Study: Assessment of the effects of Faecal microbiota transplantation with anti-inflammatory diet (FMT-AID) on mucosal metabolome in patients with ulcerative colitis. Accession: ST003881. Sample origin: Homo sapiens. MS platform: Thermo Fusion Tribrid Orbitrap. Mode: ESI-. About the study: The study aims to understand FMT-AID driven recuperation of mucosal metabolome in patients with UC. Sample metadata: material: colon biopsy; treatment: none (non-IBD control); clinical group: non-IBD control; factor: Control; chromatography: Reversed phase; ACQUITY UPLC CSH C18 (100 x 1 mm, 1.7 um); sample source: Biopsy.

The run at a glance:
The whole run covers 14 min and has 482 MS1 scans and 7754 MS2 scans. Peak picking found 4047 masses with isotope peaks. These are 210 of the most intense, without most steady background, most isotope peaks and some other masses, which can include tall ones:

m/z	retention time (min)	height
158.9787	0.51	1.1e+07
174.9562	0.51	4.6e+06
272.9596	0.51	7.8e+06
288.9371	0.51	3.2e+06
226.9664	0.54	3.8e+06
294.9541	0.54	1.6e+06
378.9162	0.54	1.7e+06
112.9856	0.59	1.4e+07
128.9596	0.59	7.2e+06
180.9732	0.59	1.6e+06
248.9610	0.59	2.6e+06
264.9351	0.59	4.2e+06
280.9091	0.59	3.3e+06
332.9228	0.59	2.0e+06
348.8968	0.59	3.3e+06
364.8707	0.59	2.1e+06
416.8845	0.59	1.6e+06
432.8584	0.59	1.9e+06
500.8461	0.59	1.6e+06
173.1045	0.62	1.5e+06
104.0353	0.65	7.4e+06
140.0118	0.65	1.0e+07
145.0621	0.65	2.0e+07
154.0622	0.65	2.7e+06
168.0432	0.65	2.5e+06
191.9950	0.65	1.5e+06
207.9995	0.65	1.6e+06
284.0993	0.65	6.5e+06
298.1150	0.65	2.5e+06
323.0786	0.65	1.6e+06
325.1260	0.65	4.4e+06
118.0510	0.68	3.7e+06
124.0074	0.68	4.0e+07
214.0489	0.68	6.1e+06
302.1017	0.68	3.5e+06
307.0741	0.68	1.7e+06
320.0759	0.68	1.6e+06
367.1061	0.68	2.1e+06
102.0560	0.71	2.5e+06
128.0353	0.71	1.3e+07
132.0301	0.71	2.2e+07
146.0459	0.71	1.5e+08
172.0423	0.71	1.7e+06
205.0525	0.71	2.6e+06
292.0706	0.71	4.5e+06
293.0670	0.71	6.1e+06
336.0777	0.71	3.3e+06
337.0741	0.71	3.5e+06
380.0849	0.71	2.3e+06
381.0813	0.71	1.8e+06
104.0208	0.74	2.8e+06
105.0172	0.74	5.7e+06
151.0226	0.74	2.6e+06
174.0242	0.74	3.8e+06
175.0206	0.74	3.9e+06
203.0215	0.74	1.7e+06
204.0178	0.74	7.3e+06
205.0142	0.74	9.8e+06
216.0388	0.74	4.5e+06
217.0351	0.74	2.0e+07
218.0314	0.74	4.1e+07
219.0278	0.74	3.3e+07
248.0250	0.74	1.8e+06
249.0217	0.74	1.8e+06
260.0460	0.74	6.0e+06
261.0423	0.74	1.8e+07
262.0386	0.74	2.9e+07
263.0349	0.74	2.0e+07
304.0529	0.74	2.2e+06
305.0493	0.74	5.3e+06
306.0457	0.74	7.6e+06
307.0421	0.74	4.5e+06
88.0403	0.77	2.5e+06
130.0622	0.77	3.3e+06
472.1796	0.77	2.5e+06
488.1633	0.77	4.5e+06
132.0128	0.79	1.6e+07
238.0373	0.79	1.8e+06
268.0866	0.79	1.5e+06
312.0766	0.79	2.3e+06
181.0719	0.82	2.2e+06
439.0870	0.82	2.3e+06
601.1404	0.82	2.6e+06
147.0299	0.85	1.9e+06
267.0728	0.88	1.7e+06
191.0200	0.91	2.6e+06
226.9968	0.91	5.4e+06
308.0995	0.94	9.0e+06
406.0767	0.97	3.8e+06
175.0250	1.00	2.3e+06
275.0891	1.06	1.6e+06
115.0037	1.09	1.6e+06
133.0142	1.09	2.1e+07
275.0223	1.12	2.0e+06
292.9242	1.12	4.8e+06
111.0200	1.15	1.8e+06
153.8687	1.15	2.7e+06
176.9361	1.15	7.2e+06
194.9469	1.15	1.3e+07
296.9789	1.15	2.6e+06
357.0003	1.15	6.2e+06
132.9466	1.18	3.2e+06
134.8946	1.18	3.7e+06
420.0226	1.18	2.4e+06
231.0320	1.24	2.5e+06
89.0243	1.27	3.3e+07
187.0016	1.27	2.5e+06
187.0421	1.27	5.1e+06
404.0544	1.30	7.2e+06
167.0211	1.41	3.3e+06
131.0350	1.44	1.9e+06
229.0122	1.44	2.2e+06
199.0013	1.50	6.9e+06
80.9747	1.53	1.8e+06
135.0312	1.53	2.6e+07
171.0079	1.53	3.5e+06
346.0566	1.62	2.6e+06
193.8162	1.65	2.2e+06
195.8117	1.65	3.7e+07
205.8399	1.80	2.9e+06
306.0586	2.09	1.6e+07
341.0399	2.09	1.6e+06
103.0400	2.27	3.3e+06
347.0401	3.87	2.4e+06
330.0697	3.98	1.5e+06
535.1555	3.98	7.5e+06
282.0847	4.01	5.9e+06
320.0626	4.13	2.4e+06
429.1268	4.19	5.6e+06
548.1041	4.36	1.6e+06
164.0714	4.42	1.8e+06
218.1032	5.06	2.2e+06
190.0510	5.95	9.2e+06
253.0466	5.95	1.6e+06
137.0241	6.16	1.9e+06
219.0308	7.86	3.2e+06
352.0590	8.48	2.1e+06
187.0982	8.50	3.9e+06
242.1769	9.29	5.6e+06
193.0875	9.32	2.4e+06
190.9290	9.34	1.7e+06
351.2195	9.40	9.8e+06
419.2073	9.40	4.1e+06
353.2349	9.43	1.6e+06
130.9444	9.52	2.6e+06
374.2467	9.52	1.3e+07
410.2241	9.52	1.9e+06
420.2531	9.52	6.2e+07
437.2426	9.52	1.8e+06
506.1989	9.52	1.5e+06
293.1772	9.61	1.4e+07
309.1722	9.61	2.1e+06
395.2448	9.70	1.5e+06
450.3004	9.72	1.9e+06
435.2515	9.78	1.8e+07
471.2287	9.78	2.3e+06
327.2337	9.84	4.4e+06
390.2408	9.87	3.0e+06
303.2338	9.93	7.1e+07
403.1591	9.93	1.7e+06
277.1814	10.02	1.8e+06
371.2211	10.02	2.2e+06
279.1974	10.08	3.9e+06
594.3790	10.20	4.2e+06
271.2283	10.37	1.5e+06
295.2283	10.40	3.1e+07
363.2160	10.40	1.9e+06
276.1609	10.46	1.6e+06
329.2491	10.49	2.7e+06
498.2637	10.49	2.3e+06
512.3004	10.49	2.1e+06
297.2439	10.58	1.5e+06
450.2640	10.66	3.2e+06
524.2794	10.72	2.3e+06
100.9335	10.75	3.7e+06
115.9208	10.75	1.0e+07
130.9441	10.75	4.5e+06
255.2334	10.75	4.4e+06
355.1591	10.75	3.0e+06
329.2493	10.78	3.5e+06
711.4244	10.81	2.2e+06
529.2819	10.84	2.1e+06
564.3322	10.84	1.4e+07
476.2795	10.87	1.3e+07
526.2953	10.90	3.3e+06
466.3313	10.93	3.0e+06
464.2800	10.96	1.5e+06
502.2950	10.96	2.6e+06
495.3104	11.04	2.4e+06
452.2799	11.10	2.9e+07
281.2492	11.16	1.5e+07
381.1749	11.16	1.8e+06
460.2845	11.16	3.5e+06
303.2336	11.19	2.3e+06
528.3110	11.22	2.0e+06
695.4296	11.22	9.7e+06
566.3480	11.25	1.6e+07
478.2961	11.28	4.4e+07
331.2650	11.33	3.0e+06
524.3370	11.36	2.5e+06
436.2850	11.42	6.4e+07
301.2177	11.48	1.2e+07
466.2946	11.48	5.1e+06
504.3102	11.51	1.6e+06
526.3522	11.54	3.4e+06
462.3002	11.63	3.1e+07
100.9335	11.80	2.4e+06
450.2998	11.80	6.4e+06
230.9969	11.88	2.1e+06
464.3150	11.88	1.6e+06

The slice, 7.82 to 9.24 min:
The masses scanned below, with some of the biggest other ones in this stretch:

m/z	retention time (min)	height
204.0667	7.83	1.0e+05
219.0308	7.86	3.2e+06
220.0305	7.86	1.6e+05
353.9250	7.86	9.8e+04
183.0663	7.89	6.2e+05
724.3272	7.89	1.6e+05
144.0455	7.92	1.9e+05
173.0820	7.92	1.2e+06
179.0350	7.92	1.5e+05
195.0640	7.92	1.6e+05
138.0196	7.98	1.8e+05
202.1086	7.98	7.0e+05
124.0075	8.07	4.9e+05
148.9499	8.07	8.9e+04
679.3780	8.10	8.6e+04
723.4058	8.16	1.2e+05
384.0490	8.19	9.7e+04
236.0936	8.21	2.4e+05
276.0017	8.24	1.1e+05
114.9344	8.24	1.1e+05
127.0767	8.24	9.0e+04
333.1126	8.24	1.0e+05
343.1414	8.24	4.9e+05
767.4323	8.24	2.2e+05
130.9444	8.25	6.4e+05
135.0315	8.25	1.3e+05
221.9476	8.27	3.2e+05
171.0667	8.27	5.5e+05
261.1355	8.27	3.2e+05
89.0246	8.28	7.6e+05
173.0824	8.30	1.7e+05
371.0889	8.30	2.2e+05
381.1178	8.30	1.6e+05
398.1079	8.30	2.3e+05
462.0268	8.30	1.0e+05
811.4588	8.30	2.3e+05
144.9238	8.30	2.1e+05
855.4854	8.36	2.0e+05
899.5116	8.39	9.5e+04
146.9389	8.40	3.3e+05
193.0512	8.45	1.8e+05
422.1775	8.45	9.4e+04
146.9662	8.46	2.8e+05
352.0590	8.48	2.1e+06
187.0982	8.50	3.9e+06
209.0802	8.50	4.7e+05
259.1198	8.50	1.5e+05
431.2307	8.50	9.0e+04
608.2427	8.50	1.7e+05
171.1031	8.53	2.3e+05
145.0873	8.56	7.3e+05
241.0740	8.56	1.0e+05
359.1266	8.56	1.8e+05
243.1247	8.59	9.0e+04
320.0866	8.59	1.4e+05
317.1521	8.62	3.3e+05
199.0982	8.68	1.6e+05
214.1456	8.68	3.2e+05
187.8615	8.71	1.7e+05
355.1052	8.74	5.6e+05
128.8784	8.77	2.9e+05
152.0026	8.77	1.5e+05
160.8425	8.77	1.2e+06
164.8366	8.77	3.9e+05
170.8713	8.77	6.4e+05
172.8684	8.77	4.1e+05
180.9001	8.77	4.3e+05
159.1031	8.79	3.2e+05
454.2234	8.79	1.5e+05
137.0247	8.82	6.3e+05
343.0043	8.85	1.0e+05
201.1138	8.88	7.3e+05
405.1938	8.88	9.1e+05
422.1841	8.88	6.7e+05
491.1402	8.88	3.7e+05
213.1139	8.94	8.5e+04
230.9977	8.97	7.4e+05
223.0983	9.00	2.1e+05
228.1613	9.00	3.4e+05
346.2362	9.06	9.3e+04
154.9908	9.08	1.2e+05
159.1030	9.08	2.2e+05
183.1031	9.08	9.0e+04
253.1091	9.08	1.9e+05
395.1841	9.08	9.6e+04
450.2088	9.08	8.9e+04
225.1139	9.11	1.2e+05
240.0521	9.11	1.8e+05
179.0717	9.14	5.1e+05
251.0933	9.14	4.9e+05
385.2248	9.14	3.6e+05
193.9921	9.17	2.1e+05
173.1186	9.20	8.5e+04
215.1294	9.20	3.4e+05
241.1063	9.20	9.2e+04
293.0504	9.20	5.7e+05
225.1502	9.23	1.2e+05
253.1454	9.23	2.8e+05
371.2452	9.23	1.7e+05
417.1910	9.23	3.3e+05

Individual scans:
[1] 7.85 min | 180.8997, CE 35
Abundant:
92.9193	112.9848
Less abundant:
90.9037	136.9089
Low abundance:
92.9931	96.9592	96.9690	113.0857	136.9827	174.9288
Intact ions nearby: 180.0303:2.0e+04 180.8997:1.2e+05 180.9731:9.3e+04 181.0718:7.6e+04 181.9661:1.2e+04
Likely inorganic or metal-containing ion. The spectrum may be mixed.

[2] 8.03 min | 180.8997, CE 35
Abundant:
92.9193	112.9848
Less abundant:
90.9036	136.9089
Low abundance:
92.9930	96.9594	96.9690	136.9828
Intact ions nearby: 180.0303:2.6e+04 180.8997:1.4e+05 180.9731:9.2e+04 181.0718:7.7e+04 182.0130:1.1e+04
Likely inorganic or metal-containing ion. The spectrum may be mixed.

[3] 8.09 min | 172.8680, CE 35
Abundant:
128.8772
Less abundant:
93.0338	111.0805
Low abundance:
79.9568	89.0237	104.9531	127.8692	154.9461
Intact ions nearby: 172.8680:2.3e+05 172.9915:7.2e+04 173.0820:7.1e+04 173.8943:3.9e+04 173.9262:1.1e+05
Likely inorganic or metal-containing ion.

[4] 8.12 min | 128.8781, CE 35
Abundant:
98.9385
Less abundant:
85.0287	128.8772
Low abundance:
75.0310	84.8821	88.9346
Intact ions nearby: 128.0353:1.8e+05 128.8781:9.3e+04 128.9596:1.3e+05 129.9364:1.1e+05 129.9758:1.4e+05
Likely inorganic or metal-containing ion. The spectrum may be mixed.

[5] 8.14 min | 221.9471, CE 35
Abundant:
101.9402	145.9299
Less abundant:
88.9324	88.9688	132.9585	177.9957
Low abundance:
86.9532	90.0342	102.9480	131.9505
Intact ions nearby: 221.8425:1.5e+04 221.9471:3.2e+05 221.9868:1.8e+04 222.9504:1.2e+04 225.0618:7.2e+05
Likely inorganic or metal-containing ion.

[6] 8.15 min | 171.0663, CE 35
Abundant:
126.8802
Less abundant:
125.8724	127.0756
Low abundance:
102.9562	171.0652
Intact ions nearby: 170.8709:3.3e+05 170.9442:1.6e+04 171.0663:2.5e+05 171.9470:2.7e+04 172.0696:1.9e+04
The ion is C8H11O4-. This scan alone may not settle the call. Some main peaks are unassigned, so the spectrum may be mixed. The spectrum may be mixed.

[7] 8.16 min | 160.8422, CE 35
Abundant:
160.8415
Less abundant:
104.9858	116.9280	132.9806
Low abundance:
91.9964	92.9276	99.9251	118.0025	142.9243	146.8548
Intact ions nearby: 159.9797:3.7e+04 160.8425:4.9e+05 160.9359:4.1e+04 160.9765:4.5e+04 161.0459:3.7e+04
Likely inorganic or metal-containing ion.

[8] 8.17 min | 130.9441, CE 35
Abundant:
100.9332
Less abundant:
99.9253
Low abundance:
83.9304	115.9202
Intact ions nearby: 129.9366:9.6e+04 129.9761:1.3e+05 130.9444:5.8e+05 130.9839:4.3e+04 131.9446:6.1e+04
Likely inorganic or metal-containing ion.

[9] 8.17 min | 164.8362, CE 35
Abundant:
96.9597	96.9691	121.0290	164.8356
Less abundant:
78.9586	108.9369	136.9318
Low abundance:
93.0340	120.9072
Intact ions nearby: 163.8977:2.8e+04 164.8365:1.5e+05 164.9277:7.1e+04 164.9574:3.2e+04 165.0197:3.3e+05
Likely inorganic or metal-containing ion. The spectrum may be mixed.

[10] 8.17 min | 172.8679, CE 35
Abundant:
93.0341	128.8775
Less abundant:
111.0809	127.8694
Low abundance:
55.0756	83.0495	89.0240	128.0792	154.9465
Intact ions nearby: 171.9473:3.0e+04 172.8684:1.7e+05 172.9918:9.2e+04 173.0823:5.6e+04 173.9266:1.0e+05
Likely inorganic or metal-containing ion. The spectrum may be mixed.

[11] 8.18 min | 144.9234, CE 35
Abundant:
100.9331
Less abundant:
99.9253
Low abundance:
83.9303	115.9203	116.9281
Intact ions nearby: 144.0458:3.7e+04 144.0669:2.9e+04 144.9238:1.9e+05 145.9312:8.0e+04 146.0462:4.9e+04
Likely inorganic or metal-containing ion.

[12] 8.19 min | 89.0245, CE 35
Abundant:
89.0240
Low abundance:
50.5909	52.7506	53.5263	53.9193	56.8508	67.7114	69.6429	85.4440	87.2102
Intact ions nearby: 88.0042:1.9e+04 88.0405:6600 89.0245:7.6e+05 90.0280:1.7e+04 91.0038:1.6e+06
The ion is C3H5O3-. This scan alone may not settle the call.

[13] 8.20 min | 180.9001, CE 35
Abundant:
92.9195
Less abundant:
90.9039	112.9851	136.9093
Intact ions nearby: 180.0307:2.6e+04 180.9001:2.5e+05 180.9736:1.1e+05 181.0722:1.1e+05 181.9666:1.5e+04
Likely inorganic or metal-containing ion.

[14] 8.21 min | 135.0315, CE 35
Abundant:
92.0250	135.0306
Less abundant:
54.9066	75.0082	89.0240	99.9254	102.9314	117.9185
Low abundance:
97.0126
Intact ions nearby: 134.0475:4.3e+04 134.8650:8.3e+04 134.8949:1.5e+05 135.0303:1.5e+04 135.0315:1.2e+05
Losses from the precursor: HNCO to 92.0250. Formula candidates: C5H3N4O-, score 0.55. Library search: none. The spectrum may be mixed.

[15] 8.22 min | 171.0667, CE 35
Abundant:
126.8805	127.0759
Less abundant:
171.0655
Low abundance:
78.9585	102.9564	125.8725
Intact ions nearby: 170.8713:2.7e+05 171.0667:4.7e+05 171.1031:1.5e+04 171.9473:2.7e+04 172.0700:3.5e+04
Likely formula C8H12O4 ([M-H]-, ion C8H11O4-). Some main peaks are unassigned, so the spectrum may be mixed.

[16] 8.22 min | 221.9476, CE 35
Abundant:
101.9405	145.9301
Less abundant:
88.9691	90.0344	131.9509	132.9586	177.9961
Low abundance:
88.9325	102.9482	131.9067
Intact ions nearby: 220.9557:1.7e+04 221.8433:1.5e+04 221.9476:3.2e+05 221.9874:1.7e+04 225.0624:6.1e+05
Likely inorganic or metal-containing ion.

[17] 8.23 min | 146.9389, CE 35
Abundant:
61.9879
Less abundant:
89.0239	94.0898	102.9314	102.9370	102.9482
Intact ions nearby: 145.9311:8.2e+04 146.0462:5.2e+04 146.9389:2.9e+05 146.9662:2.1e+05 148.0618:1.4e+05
No confident formula. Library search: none. The spectrum may be mixed.

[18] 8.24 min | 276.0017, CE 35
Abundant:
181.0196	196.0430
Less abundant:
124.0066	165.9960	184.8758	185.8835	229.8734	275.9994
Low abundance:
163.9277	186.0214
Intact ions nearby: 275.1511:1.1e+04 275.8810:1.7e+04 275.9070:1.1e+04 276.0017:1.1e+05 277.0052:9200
Tentatively 3-(methylthio)acetaminophen sulfate, CSc1cc(NC(C)=O)ccc1OS(=O)(=O)O or a related isomer (C9H11NO5S2, [M-H]-).
Peak assignments:
- m/z 124.0066 C2H6NO3S-
- m/z 165.9960 C7H4NO2S-
- m/z 181.0196 C8H7NO2S-•
- m/z 196.0430 C9H10NO2S-
- m/z 275.9994 C9H10NO5S2- (precursor)
Chance of each structure for C9H11NO5S2 [M-H]-:
- 3-(methylthio)acetaminophen sulfate, CSc1cc(NC(C)=O)ccc1OS(=O)(=O)O 41%
- other 59%

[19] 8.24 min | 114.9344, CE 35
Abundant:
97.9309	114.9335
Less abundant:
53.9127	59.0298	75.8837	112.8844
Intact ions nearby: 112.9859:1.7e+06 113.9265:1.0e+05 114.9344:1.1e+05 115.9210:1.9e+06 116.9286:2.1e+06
Likely inorganic or metal-containing ion.

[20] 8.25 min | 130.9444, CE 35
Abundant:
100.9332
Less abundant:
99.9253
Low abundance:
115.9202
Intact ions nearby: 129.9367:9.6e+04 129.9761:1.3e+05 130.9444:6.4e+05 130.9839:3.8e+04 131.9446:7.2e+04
Likely inorganic or metal-containing ion.

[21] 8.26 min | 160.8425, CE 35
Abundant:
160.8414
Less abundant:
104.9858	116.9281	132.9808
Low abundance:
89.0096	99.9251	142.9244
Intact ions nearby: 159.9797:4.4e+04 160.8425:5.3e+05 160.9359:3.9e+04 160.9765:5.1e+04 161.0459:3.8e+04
Likely inorganic or metal-containing ion.

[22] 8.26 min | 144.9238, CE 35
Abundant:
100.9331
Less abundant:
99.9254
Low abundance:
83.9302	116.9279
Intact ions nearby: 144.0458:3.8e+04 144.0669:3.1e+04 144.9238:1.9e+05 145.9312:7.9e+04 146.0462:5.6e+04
Likely inorganic or metal-containing ion.

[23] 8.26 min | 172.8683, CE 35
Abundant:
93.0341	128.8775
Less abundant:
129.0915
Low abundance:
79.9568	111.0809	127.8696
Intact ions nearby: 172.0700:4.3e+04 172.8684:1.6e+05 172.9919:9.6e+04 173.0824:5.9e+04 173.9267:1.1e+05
Likely inorganic or metal-containing ion. The spectrum may be mixed.

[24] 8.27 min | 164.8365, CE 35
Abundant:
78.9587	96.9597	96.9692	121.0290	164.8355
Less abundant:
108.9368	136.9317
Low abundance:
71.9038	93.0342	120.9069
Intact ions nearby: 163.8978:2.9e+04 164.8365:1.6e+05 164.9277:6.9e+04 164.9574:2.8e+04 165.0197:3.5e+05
Likely inorganic or metal-containing ion. The spectrum may be mixed.

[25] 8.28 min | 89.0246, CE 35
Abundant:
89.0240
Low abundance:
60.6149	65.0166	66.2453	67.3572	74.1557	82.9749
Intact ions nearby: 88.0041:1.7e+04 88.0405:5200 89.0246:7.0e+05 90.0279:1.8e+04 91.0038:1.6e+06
The ion is C3H5O3-. This scan alone may not settle the call.

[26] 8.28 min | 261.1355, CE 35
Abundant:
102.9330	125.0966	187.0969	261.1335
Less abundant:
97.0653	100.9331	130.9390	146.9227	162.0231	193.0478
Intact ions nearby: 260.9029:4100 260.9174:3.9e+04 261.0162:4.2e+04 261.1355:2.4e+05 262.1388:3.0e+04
The ion is C12H21O6-.
Peak assignments:
- m/z 97.0653 C6H9O-
- m/z 125.0966 C8H13O-
- m/z 187.0969 C9H15O4-
- m/z 261.1335 C12H21O6- (precursor)

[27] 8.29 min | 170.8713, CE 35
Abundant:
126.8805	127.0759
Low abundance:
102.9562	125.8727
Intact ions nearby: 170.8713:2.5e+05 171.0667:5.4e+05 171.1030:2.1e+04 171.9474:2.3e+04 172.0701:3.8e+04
Likely inorganic or metal-containing ion. The spectrum may be mixed.

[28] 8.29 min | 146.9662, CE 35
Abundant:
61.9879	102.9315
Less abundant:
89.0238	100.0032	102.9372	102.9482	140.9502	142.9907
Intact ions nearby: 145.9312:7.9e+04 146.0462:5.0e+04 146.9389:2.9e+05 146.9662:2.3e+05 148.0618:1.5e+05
No confident formula. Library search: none. The spectrum may be mixed.

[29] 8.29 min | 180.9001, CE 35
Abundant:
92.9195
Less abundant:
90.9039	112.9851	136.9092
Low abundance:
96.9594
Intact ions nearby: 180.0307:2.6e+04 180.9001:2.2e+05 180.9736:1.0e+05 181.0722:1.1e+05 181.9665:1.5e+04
Likely inorganic or metal-containing ion. The spectrum may be mixed.

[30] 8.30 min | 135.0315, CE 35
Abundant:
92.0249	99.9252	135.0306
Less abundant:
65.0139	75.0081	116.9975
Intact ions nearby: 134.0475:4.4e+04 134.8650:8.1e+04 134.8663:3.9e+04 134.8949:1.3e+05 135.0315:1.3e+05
Ion formula probably C5H3N4O-. The call may need more than this one scan. The spectrum may be mixed.
Peak assignments:
- m/z 65.0139 C3HN2-
- m/z 92.0249 C4H2N3-
- m/z 135.0306 C5H3N4O- (precursor)

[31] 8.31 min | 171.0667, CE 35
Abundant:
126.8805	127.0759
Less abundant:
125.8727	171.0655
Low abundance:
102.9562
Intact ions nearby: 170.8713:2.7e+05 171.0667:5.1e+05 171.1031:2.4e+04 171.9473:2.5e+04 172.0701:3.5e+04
Likely formula C8H12O4 ([M-H]-, ion C8H11O4-). Some main peaks are unassigned, so the spectrum may be mixed.

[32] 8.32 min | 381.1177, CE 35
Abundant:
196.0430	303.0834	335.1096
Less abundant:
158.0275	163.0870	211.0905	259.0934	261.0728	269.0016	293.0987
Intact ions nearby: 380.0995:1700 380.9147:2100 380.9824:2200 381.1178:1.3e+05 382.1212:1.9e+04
The ion is C14H25N2O6S2-. Likely class: Carboxylic acids and derivatives.
Peak assignments:
- m/z 158.0275 C6H8NO2S-
- m/z 163.0870 C9H11N2O-
- m/z 196.0430 C9H10NO2S-
- m/z 211.0905 C10H15N2OS-
- m/z 261.0728 C10H17N2O2S2-
- m/z 293.0987 C11H21N2O3S2-
- m/z 303.0834 C12H19N2O3S2-
- m/z 335.1096 C13H23N2O4S2-

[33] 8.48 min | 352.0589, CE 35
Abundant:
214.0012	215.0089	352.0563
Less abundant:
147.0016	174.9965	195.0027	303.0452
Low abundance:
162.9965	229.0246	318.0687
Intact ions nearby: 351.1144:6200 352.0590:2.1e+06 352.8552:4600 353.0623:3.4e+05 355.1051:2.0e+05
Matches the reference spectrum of 4'-O-Demethyl pantoprazole sulfide. Formula C15H13F2N3O3S, ion [M-H]-, structure COc1c(CSc2nc3ccc(OC(F)F)cc3[nH]2)[nH]ccc1=O. A positional isomer or stereoisomer could give the same spectrum.
Peak assignments:
- m/z 214.0012 C8H4F2N2OS-•
- m/z 215.0089 C8H5F2N2OS- (*Sc1nc2ccc(OC(F)F)cc2[nH]1)
- m/z 303.0452 C14H7F2N3O3-•
- m/z 318.0687 C15H10F2N3O3-
- m/z 352.0563 C15H12F2N3O3S- (precursor)

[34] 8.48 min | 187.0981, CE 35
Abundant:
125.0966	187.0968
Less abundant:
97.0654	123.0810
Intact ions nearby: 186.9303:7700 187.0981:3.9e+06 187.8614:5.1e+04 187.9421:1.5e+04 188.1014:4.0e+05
C9H16O4, seen as [M-H]-; assigned to Azelaic acid, O=C(O)CCCCCCCC(=O)O. Likely class: Fatty Acyls.
Peak assignments:
- m/z 97.0654 C6H9O-
- m/z 123.0810 C8H11O-
- m/z 125.0966 C8H13O-
- m/z 187.0968 C9H15O4- (precursor)
Chance of each structure for C9H16O4 [M-H]-:
- Azelaic acid, O=C(O)CCCCCCCC(=O)O 91%
- other 9%

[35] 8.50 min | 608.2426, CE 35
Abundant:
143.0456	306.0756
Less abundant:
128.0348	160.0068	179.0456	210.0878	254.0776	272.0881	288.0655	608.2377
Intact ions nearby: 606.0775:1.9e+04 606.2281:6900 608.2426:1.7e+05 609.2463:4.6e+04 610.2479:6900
No confident formula. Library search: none.

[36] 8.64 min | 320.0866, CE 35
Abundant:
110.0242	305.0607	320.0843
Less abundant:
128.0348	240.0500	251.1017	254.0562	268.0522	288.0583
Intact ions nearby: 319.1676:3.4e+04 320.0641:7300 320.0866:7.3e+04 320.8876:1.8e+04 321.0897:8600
Losses from the precursor: CH4O to 288.0583. No confident formula. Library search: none.

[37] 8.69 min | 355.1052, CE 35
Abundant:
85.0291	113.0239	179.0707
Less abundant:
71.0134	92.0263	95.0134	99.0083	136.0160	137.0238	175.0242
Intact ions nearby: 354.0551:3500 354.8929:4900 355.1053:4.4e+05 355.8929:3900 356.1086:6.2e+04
Likely formula C16H20O9 ([M-H]-, ion C16H19O9-). Likely class: Organooxygen compounds.
Peak assignments:
- m/z 71.0134 C3H3O2-
- m/z 85.0291 C4H5O2-
- m/z 92.0263 C6H4O-•
- m/z 95.0134 C5H3O2-
- m/z 99.0083 C4H3O3-
- m/z 113.0239 C5H5O3-
- m/z 136.0160 C7H4O3-•
- m/z 137.0238 C7H5O3-
- m/z 175.0242 C6H7O6-
- m/z 179.0707 C10H11O3-
Chance of each structure for C16H20O9 [M-H]-:
- CCCOC(=O)c1ccc(OC2OC(C(=O)O)C(O)C(O)C2O)cc1 (in silico) 15%
- CC(C)OC(=O)c1ccc(OC2OC(C(=O)O)C(O)C(O)C2O)cc1 (in silico) 3%
- other 82%

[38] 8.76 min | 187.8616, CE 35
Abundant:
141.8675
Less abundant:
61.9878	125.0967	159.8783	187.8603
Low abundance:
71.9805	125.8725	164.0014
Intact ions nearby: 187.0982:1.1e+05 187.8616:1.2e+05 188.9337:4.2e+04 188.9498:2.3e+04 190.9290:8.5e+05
Likely inorganic or metal-containing ion.

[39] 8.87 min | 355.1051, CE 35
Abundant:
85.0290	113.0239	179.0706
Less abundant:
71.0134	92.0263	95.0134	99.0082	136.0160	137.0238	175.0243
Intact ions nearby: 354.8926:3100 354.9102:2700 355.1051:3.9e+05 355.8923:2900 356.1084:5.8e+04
Likely formula C16H20O9 ([M-H]-, ion C16H19O9-). Likely class: Organooxygen compounds.
Peak assignments:
- m/z 71.0134 C3H3O2-
- m/z 85.0290 C4H5O2-
- m/z 92.0263 C6H4O-•
- m/z 95.0134 C5H3O2-
- m/z 99.0082 C4H3O3-
- m/z 113.0239 C5H5O3-
- m/z 136.0160 C7H4O3-•
- m/z 137.0238 C7H5O3-
- m/z 175.0243 C6H7O6-
- m/z 179.0706 C10H11O3-
Chance of each structure for C16H20O9 [M-H]-:
- CCCOC(=O)c1ccc(OC2OC(C(=O)O)C(O)C(O)C2O)cc1 (in silico) 15%
- CC(C)OC(=O)c1ccc(OC2OC(C(=O)O)C(O)C(O)C2O)cc1 (in silico) 3%
- other 82%

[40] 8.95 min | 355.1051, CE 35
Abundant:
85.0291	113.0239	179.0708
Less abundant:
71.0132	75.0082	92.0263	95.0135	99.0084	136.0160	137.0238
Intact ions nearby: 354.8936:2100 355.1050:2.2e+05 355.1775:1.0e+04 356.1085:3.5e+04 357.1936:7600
Likely formula C16H20O9 ([M-H]-, ion C16H19O9-). Likely class: Organooxygen compounds.
Peak assignments:
- m/z 71.0132 C3H3O2-
- m/z 75.0082 C2H3O3-
- m/z 85.0291 C4H5O2-
- m/z 92.0263 C6H4O-•
- m/z 95.0135 C5H3O2-
- m/z 99.0084 C4H3O3-
- m/z 113.0239 C5H5O3-
- m/z 136.0160 C7H4O3-•
- m/z 137.0238 C7H5O3-
- m/z 179.0708 C10H11O3-
Chance of each structure for C16H20O9 [M-H]-:
- CCCOC(=O)c1ccc(OC2OC(C(=O)O)C(O)C(O)C2O)cc1 (in silico) 15%
- CC(C)OC(=O)c1ccc(OC2OC(C(=O)O)C(O)C(O)C2O)cc1 (in silico) 3%
- other 82%

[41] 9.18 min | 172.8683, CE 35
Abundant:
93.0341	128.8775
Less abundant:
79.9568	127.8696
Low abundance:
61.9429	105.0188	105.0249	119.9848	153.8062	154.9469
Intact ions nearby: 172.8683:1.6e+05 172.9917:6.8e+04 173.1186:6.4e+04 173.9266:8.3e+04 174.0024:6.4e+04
Likely inorganic or metal-containing ion. The spectrum may be mixed.

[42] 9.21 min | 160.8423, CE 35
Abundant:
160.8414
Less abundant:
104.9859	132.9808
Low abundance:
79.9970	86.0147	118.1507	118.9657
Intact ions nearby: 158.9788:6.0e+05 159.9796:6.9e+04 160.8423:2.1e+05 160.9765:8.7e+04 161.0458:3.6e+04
Likely inorganic or metal-containing ion.

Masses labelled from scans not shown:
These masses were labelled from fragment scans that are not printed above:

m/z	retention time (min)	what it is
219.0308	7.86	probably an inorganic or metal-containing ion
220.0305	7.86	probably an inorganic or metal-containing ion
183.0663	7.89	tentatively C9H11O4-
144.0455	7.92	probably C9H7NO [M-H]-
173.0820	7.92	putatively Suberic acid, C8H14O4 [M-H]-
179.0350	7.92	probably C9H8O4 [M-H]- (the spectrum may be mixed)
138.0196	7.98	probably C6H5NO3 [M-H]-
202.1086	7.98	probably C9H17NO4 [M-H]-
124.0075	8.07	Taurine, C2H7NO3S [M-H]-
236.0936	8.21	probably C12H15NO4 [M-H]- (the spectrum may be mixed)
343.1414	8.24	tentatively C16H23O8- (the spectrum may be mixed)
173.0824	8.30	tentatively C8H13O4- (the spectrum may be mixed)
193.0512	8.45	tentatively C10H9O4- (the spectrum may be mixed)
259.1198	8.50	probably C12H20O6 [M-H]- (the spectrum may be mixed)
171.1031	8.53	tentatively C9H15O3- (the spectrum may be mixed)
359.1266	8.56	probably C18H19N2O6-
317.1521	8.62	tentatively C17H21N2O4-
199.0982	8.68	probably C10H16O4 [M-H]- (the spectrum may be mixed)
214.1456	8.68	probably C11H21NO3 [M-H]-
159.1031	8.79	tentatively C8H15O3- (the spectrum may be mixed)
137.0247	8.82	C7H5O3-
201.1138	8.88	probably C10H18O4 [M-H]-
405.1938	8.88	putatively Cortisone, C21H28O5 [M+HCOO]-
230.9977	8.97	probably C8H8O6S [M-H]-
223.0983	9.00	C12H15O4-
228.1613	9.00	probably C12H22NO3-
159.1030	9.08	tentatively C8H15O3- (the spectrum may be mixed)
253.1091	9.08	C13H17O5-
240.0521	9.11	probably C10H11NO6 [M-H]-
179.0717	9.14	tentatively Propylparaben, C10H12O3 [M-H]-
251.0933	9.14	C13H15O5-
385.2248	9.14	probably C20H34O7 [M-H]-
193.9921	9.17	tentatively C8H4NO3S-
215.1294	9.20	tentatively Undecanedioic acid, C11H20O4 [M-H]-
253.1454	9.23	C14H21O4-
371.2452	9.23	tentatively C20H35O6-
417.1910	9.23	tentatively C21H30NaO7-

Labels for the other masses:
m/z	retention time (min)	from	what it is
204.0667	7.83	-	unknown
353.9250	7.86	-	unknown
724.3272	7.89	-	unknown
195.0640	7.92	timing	probably [M+Na-2H]- of the molecule that gives 173.0820 (putatively Suberic acid)
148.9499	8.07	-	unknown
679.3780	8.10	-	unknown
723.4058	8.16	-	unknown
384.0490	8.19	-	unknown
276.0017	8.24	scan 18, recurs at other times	tentatively 3-(methylthio)acetaminophen sulfate or an isomer, C9H11NO5S2 [M-H]- (perhaps background, or a peak's tail)
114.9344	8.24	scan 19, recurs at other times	probably an inorganic or metal-containing ion (perhaps background, or a peak's tail)
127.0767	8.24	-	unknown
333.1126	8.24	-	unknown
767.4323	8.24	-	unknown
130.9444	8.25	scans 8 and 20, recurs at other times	probably an inorganic or metal-containing ion (perhaps background, or a peak's tail)
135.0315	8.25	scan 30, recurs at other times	tentatively C5H3N4O- (the spectrum may be mixed) (perhaps background, or a peak's tail)
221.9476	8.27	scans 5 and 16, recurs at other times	probably an inorganic or metal-containing ion (perhaps background, or a peak's tail)
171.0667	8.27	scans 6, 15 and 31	probably C8H12O4 [M-H]- (the spectrum may be mixed)
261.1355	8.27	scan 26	C12H21O6-
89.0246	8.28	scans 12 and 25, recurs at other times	probably C3H5O3- (perhaps background, or a peak's tail)
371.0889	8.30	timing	probably [M+Cl]- of the molecule that gives 381.1178 (C13H24N2O4S2)
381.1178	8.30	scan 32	C14H25N2O6S2-, which with 371.0889 and 398.1079 fits [M+HCOO]- of C13H24N2O4S2
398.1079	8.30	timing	probably [M+NO3]- of the molecule that gives 381.1178 (C13H24N2O4S2)
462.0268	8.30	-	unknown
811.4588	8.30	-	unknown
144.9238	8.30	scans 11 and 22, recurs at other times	probably an inorganic or metal-containing ion (perhaps background, or a peak's tail)
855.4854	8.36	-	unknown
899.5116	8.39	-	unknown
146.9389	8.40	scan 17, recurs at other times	unknown (perhaps background, or a peak's tail)
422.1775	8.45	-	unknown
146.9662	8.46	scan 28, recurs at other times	unknown (perhaps background, or a peak's tail)
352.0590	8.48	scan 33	putatively 4'-O-Demethyl pantoprazole sulfide, C15H13F2N3O3S [M-H]-
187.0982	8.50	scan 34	Azelaic acid, C9H16O4 [M-H]-
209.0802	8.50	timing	probably [M+Na-2H]- of the molecule that gives 187.0982 (Azelaic acid)
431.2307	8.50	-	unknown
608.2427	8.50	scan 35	unknown
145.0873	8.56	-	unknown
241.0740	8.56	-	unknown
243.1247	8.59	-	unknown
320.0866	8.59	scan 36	unknown
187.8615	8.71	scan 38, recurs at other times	probably an inorganic or metal-containing ion (perhaps background, or a peak's tail)
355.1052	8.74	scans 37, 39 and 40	probably C16H20O9 [M-H]-
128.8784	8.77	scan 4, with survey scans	probably an isotope peak of 126.8813
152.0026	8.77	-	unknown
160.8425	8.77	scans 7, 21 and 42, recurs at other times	probably an inorganic or metal-containing ion (perhaps background, or a peak's tail)
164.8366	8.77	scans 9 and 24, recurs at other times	probably an inorganic or metal-containing ion (perhaps background, or a peak's tail)
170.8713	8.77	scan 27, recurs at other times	probably an inorganic or metal-containing ion (perhaps background, or a peak's tail)
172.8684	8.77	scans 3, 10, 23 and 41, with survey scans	probably an isotope peak of 170.8713
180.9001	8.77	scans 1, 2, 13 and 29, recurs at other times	probably an inorganic or metal-containing ion (perhaps background, or a peak's tail)
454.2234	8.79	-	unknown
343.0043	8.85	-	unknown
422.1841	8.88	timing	probably [M+NO3]- of the molecule that gives 405.1938 (putatively Cortisone)
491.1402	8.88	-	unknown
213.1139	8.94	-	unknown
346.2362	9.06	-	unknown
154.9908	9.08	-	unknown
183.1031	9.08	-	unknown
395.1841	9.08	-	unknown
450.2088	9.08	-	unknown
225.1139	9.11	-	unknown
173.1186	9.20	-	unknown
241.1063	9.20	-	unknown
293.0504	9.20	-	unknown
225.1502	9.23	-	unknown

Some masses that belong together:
- At 7.92 min, 2 masses probably come from one molecule, putatively Suberic acid (C8H14O4): 173.0820 [M-H]- and 195.0640 [M+Na-2H]-.
- At 8.30 min, 3 masses probably come from one molecule, C13H24N2O4S2: 381.1178 [M+HCOO]-, 371.0889 [M+Cl]- and 398.1079 [M+NO3]-.
- At 8.50 min, 2 masses probably come from one molecule, Azelaic acid (C9H16O4): 187.0982 [M-H]- and 209.0802 [M+Na-2H]-.
- At 8.88 min, 2 masses probably come from one molecule, putatively Cortisone (C21H28O5): 405.1938 [M+HCOO]- and 422.1841 [M+NO3]-.